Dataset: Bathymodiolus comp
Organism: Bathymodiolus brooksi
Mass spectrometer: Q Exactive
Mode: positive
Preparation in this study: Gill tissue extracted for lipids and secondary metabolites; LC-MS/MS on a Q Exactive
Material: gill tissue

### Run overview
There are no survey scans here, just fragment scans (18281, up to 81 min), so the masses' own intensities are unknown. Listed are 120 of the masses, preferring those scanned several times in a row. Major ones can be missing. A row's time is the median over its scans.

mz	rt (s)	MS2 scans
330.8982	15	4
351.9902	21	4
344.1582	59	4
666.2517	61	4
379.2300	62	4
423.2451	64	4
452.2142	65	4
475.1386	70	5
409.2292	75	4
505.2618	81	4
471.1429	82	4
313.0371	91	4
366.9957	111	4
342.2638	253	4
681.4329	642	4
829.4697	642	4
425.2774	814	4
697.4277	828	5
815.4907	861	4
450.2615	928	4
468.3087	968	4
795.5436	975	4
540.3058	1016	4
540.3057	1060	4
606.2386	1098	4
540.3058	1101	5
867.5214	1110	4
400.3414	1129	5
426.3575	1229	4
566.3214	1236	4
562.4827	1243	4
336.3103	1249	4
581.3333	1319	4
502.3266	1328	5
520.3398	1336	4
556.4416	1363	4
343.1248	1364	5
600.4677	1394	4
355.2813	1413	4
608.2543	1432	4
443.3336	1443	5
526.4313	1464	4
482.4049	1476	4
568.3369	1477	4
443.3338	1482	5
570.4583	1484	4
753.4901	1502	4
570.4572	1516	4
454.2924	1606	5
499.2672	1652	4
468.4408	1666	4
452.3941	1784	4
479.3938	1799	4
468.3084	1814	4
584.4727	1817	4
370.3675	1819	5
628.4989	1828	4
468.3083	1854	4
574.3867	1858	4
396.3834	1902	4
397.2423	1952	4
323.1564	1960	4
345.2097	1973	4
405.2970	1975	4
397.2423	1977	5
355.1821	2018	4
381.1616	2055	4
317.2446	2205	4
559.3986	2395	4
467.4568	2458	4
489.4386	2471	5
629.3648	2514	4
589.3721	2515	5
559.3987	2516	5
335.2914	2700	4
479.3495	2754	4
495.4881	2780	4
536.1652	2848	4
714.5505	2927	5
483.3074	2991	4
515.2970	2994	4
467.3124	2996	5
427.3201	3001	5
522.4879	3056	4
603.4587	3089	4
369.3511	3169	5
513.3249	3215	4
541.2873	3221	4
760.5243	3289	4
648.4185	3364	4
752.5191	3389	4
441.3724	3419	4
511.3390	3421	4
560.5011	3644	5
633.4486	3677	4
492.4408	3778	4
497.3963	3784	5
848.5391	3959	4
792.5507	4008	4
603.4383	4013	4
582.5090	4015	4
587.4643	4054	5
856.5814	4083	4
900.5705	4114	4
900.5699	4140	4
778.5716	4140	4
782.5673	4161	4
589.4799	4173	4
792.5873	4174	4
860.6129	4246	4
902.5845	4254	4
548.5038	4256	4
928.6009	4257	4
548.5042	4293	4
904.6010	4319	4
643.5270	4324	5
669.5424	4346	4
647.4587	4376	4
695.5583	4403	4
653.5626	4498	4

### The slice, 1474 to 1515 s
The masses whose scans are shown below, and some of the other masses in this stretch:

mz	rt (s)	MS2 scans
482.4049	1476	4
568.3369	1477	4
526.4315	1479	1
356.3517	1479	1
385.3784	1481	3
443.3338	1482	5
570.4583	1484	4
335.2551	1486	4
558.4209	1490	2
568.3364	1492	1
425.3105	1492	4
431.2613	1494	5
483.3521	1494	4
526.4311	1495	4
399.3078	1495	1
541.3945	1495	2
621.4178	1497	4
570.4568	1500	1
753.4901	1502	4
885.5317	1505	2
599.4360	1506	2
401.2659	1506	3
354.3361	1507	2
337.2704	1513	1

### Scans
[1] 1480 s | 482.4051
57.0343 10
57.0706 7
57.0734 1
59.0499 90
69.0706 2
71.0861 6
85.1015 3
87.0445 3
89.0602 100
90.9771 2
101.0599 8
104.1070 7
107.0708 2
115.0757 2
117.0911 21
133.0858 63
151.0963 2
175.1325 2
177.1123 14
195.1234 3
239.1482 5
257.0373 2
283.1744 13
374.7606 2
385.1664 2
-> C25H56NO7+; most likely C25H52O7 as [M+NH4]+. No structure assigned. Likely class: Organooxygen compounds.
Possible structures for C25H52O7 [M+NH4]+ (probability):
- CCCCCCCCCCCCCOCCOCCOCCOCCOCCOCCO 0.18
- CCCCCCCCCCCC(C)OCCOCCOCCOCCOCCOCCO (in silico) 0.05
- CCCCCCCCCCCCOCC(C)OCCOCCOCCOCCOCCO (in silico) 0.03
- other 0.74
Peaks:
- 57.0343: C3H5O+
- 57.0706: C4H9+
- 59.0499: C3H7O+
- 71.0861: C5H11+
- 101.0599: C5H9O2+
- 117.0911: C6H13O2+

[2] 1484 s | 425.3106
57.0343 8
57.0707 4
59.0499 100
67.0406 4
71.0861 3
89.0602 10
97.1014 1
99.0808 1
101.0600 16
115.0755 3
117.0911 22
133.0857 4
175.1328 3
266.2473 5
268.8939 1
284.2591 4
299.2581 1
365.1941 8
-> Likely PPG (7), CC(O)COC(C)COC(C)COC(C)COC(C)COC(C)COC(C)CO (C21H44O8, [M+H]+). Likely class: Organooxygen compounds.
Possible structures for C21H44O8 [M+H]+ (probability):
- PPG (7), CC(O)COC(C)COC(C)COC(C)COC(C)COC(C)COC(C)CO 0.71
- other 0.29
Peaks:
- 57.0343: C3H5O+
- 57.0707: C4H9+
- 59.0499: C3H7O+
- 89.0602: C4H9O2+ (piece *COC(C)CO)
- 101.0600: C5H9O2+
- 117.0911: C6H13O2+

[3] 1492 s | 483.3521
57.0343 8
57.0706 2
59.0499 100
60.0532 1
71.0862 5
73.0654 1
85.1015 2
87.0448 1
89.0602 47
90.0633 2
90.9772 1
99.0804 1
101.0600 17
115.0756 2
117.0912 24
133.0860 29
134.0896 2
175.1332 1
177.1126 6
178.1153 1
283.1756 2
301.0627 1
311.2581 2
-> Likely PPG (8), CC(O)COC(C)COC(C)COC(C)COC(C)COC(C)COC(C)COC(C)CO or a close isomer (C24H50O9, [M+H]+). Likely class: Organooxygen compounds.
Possible structures for C24H50O9 [M+H]+ (probability):
- PPG (8), CC(O)COC(C)COC(C)COC(C)COC(C)COC(C)COC(C)COC(C)CO 0.25
- CC(O)COC(C)COC(C)COC(C)COCC(C)OCC(C)OCC(C)OCC(C)O 0.12
- other 0.63
Peaks:
- 57.0343: C3H5O+
- 59.0499: C3H7O+
- 71.0862: C5H11+
- 89.0602: C4H9O2+
- 101.0600: C5H9O2+
- 117.0912: C6H13O2+
- 133.0860: C6H13O3+
- 177.1126: C8H17O4+

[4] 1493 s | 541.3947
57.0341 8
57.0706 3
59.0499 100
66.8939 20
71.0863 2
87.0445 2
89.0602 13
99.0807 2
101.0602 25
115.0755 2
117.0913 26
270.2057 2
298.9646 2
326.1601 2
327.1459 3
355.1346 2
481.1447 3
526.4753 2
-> Likely PPG (9), CC(O)COC(C)COC(C)COC(C)COC(C)COC(C)COC(C)COC(C)COC(C)CO or a close isomer (C27H56O10, [M+H]+). Likely class: Organooxygen compounds.
Possible structures for C27H56O10 [M+H]+ (probability):
- PPG (9), CC(O)COC(C)COC(C)COC(C)COC(C)COC(C)COC(C)COC(C)COC(C)CO 0.45
- other 0.55
Peaks:
- 57.0341: C3H5O+
- 59.0499: C3H7O+
- 89.0602: C4H9O2+
- 101.0602: C5H9O2+
- 117.0913: C6H13O2+

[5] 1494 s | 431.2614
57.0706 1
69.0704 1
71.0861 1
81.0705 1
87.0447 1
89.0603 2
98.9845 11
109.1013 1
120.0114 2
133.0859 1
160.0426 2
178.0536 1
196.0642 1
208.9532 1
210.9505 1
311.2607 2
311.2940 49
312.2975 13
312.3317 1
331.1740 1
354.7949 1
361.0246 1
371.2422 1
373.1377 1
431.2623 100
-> Ion formula C20H40NaO8+; adduct and structure open. This ion alone may not settle the call.

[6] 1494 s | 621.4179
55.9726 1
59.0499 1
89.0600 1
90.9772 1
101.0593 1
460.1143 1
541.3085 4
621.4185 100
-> Ion formula C30H62NaO11+; adduct and structure open. This ion alone may not settle the call.

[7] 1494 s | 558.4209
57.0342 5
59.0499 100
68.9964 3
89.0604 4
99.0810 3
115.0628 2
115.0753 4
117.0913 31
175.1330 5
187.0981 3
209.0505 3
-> Tentatively PPG (9), CC(O)COC(C)COC(C)COC(C)COC(C)COC(C)COC(C)COC(C)COC(C)CO (C27H56O10, [M+NH4]+). Likely class: Organooxygen compounds.
Possible structures for C27H56O10 [M+NH4]+ (probability):
- PPG (9), CC(O)COC(C)COC(C)COC(C)COC(C)COC(C)COC(C)COC(C)COC(C)CO 0.58
- other 0.42
Peaks:
- 57.0342: C3H5O+
- 59.0499: C3H7O+
- 89.0604: C4H9O2+
- 117.0913: C6H13O2+
- 175.1330: C9H19O3+

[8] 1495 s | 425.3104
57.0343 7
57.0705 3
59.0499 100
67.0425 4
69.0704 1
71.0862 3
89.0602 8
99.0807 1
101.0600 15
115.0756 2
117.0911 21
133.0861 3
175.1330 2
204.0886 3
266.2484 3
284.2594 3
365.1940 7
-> Likely PPG (7), CC(O)COC(C)COC(C)COC(C)COC(C)COC(C)COC(C)CO (C21H44O8, [M+H]+). Likely class: Organooxygen compounds.
Possible structures for C21H44O8 [M+H]+ (probability):
- PPG (7), CC(O)COC(C)COC(C)COC(C)COC(C)COC(C)COC(C)CO 0.71
- other 0.29
Peaks:
- 57.0343: C3H5O+
- 59.0499: C3H7O+
- 89.0602: C4H9O2+ (piece *COC(C)CO)
- 101.0600: C5H9O2+
- 117.0911: C6H13O2+

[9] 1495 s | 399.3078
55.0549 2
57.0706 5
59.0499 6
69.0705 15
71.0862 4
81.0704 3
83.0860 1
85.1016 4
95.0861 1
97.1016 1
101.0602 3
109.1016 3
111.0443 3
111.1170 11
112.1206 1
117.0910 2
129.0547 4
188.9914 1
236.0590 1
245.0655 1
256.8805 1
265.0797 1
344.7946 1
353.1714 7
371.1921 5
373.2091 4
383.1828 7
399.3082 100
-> Fragments with one fitting formula: 129.0547 C6H9O3+, 117.0910 C6H13O2+, 111.1170 C8H15+, 111.0443 C6H7O2+, 109.1016 C8H13+, 101.0602 C5H9O2+, 97.1016 C7H13+, 95.0861 C7H11+, 85.1016 C6H13+, 83.0860 C6H11+, 81.0704 C6H9+, 71.0862 C5H11+, 69.0705 C5H9+, 55.0549 C4H7+.

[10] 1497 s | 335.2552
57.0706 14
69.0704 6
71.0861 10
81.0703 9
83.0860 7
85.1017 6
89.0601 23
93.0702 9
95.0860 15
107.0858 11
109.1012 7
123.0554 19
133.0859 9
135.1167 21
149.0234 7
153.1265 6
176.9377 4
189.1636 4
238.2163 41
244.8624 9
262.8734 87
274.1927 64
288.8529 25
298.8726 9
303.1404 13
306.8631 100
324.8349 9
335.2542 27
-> Fragments with one fitting formula: 135.1167 C10H15+, 133.0859 C6H13O3+, 123.0554 C6H7N2O+, 109.1012 C8H13+, 107.0858 C8H11+, 95.0860 C7H11+, 93.0702 C7H9+, 89.0601 C4H9O2+, 85.1017 C6H13+, 83.0860 C6H11+, 81.0703 C6H9+, 71.0861 C5H11+, 69.0704 C5H9+. Possible markers: 89.0601 (polyethylene glycol unit).

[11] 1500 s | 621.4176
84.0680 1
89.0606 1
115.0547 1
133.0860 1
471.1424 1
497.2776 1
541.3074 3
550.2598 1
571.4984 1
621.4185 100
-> Ion formula C30H62NaO11+; adduct and structure open. This ion alone may not settle the call.

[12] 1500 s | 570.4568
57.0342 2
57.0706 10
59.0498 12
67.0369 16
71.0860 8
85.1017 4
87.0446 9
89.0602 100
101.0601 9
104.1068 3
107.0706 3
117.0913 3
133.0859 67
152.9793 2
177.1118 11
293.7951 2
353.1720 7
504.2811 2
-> Ion formula probably C29H64NO9+.
Possible structures for C29H60O9 [M+NH4]+ (probability):
- CCCCCCCCCCCCCOCCOCCOCCOCCOCCOCCOCCOCCO 0.12
- CCCCCCCCCCCCOCC(C)OCCOCCOCCOCCOCCOCCOCCO 0.04
- other 0.84
Peaks:
- 57.0706: C4H9+
- 59.0498: C3H7O+
- 71.0860: C5H11+
- 87.0446: C4H7O2+
- 89.0602: C4H9O2+
- 101.0601: C5H9O2+
- 133.0859: C6H13O3+
- 177.1118: C8H17O4+

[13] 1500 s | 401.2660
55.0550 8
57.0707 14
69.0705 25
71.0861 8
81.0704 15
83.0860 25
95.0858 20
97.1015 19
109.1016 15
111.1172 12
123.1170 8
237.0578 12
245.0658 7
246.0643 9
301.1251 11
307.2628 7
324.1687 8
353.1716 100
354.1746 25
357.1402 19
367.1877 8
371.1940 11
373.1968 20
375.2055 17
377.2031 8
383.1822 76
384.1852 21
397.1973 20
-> Ion formula C23H38NaO4+; adduct and structure open. This ion alone may not settle the call. Much of the strong signal is not assigned to this ion.

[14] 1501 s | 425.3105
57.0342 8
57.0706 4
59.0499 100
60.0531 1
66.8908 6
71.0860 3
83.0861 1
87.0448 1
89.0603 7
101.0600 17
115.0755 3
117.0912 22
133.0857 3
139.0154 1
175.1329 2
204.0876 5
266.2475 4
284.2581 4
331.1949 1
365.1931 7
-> Likely PPG (7), CC(O)COC(C)COC(C)COC(C)COC(C)COC(C)COC(C)CO (C21H44O8, [M+H]+). Likely class: Organooxygen compounds.
Possible structures for C21H44O8 [M+H]+ (probability):
- PPG (7), CC(O)COC(C)COC(C)COC(C)COC(C)COC(C)COC(C)CO 0.71
- other 0.29
Peaks:
- 57.0342: C3H5O+
- 57.0706: C4H9+
- 59.0499: C3H7O+
- 89.0603: C4H9O2+ (piece *COC(C)CO)
- 101.0600: C5H9O2+
- 117.0912: C6H13O2+

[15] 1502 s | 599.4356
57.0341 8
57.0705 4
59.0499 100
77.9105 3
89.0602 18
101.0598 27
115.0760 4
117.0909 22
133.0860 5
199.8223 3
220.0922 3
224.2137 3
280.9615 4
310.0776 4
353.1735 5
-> [M+H]+ of C30H62O11; a weak lead is CC(O)COC(C)COC(C)COC(C)COC(C)COCC(C)OCC(C)OCC(C)OCC(C)OCC(C)O or something close to it. Likely class: Organooxygen compounds.
Peaks:
- 57.0341: C3H5O+
- 59.0499: C3H7O+
- 89.0602: C4H9O2+
- 101.0598: C5H9O2+
- 117.0909: C6H13O2+
- 133.0860: C6H13O3+

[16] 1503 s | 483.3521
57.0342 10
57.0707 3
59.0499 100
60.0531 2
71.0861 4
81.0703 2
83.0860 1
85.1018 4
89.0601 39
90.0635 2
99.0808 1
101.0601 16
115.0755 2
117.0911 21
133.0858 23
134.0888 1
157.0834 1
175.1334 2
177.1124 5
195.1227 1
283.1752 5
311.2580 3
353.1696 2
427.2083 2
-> Likely PPG (8), CC(O)COC(C)COC(C)COC(C)COC(C)COC(C)COC(C)COC(C)CO or a close isomer (C24H50O9, [M+H]+). Likely class: Organooxygen compounds.
Possible structures for C24H50O9 [M+H]+ (probability):
- PPG (8), CC(O)COC(C)COC(C)COC(C)COC(C)COC(C)COC(C)COC(C)CO 0.25
- CC(O)COC(C)COC(C)COC(C)COCC(C)OCC(C)OCC(C)OCC(C)O 0.12
- other 0.63
Peaks:
- 57.0342: C3H5O+
- 59.0499: C3H7O+
- 89.0601: C4H9O2+
- 101.0601: C5H9O2+
- 117.0911: C6H13O2+
- 133.0858: C6H13O3+
- 177.1124: C8H17O4+
- 283.1752: C12H27O7+

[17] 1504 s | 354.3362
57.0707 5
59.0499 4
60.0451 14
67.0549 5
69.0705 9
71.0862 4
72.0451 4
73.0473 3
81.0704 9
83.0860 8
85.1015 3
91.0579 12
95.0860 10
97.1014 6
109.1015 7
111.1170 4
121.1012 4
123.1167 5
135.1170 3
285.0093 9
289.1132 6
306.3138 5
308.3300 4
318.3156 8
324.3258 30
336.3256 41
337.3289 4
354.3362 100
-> Ion formula C22H44NO2+; adduct and structure open.

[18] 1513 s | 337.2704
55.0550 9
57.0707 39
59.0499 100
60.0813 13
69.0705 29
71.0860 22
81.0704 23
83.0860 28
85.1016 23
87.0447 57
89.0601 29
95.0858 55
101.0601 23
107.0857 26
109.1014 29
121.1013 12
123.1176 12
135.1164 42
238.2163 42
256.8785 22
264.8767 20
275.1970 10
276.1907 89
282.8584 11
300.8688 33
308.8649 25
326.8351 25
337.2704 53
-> Fragments with one fitting formula: 123.1176 C9H15+, 121.1013 C9H13+, 109.1014 C8H13+, 107.0857 C8H11+, 101.0601 C5H9O2+, 95.0858 C7H11+, 89.0601 C4H9O2+, 87.0447 C4H7O2+, 85.1016 C6H13+, 83.0860 C6H11+, 81.0704 C6H9+, 71.0860 C5H11+, 69.0705 C5H9+, 60.0813 C3H10N+. Possible markers: 89.0601 (polyethylene glycol unit).

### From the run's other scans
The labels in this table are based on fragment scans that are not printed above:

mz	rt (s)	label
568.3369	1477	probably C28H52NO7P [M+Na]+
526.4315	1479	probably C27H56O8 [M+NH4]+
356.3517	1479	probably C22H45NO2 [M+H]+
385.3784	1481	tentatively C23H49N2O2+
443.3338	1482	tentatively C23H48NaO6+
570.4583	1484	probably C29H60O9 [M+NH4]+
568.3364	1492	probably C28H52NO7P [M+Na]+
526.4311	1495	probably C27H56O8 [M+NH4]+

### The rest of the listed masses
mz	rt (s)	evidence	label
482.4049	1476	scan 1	probably C25H52O7 [M+NH4]+
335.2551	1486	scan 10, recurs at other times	no label (perhaps background, or a peak's tail)
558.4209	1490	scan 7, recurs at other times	tentatively PPG (9), C27H56O10 [M+NH4]+, usually a lab contaminant (perhaps background, or a peak's tail)
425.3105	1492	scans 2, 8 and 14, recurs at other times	likely PPG (7), C21H44O8 [M+H]+, usually a lab contaminant (perhaps background, or a peak's tail)
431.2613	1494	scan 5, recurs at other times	probably C20H40NaO8+ (perhaps background, or a peak's tail)
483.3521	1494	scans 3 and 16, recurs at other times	likely PPG (8) or an isomer, C24H50O9 [M+H]+, usually a lab contaminant (perhaps background, or a peak's tail)
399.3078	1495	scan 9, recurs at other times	no label (perhaps background, or a peak's tail)
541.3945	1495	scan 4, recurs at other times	likely PPG (9) or an isomer, C27H56O10 [M+H]+, usually a lab contaminant (perhaps background, or a peak's tail)
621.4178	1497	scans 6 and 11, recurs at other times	probably C30H62NaO11+ (perhaps background, or a peak's tail)
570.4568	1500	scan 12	tentatively C29H64NO9+
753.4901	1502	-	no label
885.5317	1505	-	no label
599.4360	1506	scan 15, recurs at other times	tentatively CC(O)COC(C)COC(C)COC(C)COC(C)COCC(C)OCC(C)OCC(C)OCC(C)OCC(C)O or an isomer, C30H62O11 [M+H]+, usually a lab contaminant (perhaps background, or a peak's tail)
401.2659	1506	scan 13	probably C23H38NaO4+ (the spectrum may be mixed)
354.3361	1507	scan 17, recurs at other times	probably C22H44NO2+ (perhaps background, or a peak's tail)
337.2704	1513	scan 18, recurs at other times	no label (perhaps background, or a peak's tail)